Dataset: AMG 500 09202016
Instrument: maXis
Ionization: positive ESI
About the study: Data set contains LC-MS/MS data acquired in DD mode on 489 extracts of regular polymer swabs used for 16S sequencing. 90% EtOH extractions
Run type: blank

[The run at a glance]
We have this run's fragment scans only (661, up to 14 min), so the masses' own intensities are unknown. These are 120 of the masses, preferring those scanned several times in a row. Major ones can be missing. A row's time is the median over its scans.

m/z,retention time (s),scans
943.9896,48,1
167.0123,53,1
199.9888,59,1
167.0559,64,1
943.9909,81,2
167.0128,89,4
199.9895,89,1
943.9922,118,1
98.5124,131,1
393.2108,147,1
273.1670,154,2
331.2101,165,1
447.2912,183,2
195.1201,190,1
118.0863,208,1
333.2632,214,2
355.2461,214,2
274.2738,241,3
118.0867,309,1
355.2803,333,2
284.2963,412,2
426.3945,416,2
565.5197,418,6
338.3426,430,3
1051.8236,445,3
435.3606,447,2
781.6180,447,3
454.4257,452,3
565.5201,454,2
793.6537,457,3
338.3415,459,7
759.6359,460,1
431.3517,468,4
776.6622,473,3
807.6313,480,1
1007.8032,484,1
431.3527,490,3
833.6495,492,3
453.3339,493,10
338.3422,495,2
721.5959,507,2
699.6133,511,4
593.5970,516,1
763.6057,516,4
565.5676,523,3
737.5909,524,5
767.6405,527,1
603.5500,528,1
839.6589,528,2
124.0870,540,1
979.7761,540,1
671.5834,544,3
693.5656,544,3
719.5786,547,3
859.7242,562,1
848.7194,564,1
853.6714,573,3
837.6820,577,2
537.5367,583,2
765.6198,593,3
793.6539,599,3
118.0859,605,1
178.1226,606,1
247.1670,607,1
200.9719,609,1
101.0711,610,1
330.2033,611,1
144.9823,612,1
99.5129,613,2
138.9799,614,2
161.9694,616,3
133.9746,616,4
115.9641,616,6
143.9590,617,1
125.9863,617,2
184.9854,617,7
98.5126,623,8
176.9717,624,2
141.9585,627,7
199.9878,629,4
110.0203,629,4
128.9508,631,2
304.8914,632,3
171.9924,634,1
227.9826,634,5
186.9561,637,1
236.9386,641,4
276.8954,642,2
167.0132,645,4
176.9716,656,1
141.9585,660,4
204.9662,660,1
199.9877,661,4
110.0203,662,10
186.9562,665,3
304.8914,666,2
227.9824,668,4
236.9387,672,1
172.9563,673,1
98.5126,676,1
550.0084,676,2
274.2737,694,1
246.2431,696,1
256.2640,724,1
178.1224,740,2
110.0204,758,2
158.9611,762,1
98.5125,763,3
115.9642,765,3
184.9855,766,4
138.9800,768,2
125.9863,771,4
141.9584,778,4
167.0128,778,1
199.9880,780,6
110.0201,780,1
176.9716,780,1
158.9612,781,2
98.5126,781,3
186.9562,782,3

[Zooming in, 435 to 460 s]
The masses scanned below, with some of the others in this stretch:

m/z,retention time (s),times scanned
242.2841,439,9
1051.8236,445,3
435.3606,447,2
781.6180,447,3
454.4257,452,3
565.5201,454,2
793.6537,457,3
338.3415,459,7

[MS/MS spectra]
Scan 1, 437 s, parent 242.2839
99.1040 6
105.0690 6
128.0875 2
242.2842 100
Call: Best ion formula, uncertain: C16H36N+.

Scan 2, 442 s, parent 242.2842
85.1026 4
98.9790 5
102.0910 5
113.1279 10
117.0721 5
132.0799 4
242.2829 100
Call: Ion formula C16H36N+; adduct and structure open.

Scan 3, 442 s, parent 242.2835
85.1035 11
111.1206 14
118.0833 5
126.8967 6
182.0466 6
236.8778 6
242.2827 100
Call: Best ion formula, uncertain: C16H36N+.

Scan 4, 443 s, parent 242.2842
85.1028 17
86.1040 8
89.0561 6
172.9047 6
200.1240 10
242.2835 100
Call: Ion formula C16H36N+; adduct and structure open. This scan alone may not settle the call.

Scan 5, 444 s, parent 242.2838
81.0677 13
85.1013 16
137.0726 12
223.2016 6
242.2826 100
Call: Ion formula C16H36N+; adduct and structure open.

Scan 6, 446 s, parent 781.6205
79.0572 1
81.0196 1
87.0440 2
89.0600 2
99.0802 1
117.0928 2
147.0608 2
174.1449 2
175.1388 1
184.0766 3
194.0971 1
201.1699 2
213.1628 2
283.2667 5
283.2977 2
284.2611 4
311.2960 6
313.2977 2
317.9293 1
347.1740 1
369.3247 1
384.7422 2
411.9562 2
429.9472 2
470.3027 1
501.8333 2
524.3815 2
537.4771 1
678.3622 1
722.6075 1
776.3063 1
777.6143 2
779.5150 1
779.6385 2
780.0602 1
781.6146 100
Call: Formula: undetermined. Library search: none.

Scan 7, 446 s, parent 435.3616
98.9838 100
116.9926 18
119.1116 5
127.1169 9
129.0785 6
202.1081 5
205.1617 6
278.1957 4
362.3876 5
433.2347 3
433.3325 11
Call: C24H52O4P+; most likely C24H51O4P as [M+H]+. No structure assigned. Confidence 0.88. Likely class: Organic phosphoric acids and derivatives.
Fragment ions: 98.9838 H4O4P+

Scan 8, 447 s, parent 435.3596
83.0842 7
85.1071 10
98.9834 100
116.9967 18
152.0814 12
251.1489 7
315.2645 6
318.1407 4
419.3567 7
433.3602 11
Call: Tentatively Tris(2-ethylhexyl)phosphate, CCCCC(CC)COP(=O)(OCC(CC)CCCC)OCC(CC)CCCC (C24H51O4P, [M+H]+). Confidence 0.56. Likely class: Organic phosphoric acids and derivatives.
Ranked candidates for C24H51O4P [M+H]+: Tris(2-ethylhexyl)phosphate, CCCCC(CC)COP(=O)(OCC(CC)CCCC)OCC(CC)CCCC, p=0.56 | trioctyl phosphate, CCCCCCCCOP(=O)(OCCCCCCCC)OCCCCCCCC, p=0.04 | didodecyl hydrogen phosphate, CCCCCCCCCCCCOP(=O)(O)OCCCCCCCCCCCC, p=0.04 | something else, p=0.36
Fragment ions: 98.9834 H4O4P+

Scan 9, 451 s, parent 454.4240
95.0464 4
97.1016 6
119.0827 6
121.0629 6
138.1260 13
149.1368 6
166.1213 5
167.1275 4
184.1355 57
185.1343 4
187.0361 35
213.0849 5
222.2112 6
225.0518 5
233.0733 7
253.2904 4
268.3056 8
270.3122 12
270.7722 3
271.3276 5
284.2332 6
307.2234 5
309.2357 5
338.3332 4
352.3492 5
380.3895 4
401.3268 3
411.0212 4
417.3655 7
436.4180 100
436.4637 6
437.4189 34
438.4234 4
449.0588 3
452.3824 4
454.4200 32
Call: Ion formula C28H56NO3+; adduct and structure open. This scan alone may not settle the call.

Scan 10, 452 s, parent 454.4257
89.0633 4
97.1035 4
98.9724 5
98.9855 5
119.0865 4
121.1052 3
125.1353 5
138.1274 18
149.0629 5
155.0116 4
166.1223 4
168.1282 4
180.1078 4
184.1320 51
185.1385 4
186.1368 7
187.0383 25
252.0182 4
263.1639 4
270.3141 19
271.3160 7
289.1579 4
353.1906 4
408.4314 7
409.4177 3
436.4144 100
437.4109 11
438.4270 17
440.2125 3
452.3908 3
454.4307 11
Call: [M+H]+ of C28H55NO3; a weak lead is 10-(octadecylamino)-10-oxodecanoic acid, CCCCCCCCCCCCCCCCCCNC(=O)CCCCCCCCC(=O)O or something close to it. Confidence 0.63.
Fragment ions: 436.4144 C28H54NO2+ | 270.3141 C18H40N+ | 184.1320 C10H18NO2+ | 138.1274 C9H16N+

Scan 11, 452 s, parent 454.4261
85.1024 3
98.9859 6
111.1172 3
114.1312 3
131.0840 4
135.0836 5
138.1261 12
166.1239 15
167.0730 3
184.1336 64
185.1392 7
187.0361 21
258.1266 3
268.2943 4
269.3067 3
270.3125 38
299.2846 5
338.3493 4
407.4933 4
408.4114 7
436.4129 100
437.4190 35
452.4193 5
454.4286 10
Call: Ion formula C28H56NO3+; adduct and structure open. This scan alone may not settle the call. Confidence 0.93.
Fragment ions: 454.4286 precursor | 436.4129 C28H54NO2+ | 184.1336 C10H18NO2+

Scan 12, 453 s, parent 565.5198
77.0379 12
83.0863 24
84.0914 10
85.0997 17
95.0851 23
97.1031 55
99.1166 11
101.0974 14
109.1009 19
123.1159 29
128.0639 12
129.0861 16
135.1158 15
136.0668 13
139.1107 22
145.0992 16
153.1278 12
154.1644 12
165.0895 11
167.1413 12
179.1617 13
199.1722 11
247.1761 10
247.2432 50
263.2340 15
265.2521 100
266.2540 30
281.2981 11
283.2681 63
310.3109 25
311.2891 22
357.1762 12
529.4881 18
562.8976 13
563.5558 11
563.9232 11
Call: Ion formula C36H69O4+; adduct and structure open. Some main peaks are unassigned, so the spectrum may be mixed.

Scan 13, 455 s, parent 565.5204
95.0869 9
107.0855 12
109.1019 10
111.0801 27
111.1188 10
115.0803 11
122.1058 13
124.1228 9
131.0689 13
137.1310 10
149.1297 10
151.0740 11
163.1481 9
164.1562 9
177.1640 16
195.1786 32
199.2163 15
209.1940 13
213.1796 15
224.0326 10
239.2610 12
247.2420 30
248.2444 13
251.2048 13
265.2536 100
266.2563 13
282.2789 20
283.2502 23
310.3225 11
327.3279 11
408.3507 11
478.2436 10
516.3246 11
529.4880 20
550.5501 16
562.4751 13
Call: Ion formula C36H69O4+; adduct and structure open.

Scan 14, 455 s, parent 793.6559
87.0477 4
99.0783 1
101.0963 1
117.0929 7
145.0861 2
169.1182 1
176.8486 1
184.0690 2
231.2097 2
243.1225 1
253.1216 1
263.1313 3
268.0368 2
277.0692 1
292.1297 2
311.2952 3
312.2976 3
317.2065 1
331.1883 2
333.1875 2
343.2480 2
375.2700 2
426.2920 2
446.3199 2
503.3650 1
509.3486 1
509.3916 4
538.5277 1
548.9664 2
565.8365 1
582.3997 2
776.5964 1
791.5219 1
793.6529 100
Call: Formula: undetermined. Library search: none.

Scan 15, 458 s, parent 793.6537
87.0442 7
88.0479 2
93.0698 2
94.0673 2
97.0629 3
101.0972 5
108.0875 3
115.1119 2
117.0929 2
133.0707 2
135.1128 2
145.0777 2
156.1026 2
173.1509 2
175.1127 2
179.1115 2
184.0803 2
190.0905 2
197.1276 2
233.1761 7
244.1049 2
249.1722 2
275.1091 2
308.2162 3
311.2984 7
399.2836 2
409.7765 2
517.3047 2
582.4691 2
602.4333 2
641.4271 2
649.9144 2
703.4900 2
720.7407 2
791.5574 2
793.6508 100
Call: Formula: undetermined. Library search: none.

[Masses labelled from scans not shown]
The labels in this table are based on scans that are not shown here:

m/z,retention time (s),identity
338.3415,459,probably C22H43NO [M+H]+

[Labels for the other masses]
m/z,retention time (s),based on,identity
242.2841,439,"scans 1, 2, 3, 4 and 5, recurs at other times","tentatively C16H36N+ (perhaps background, or a peak's tail)"
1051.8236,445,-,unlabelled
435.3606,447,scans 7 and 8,"tentatively Tris(2-ethylhexyl)phosphate, C24H51O4P [M+H]+, usually a lab contaminant"
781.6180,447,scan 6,unlabelled
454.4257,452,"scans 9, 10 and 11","tentatively 10-(octadecylamino)-10-oxodecanoic acid or an isomer, C28H55NO3 [M+H]+, usually a lab contaminant"
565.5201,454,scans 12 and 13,probably C36H69O4+ (the spectrum may be mixed)
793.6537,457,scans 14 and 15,unlabelled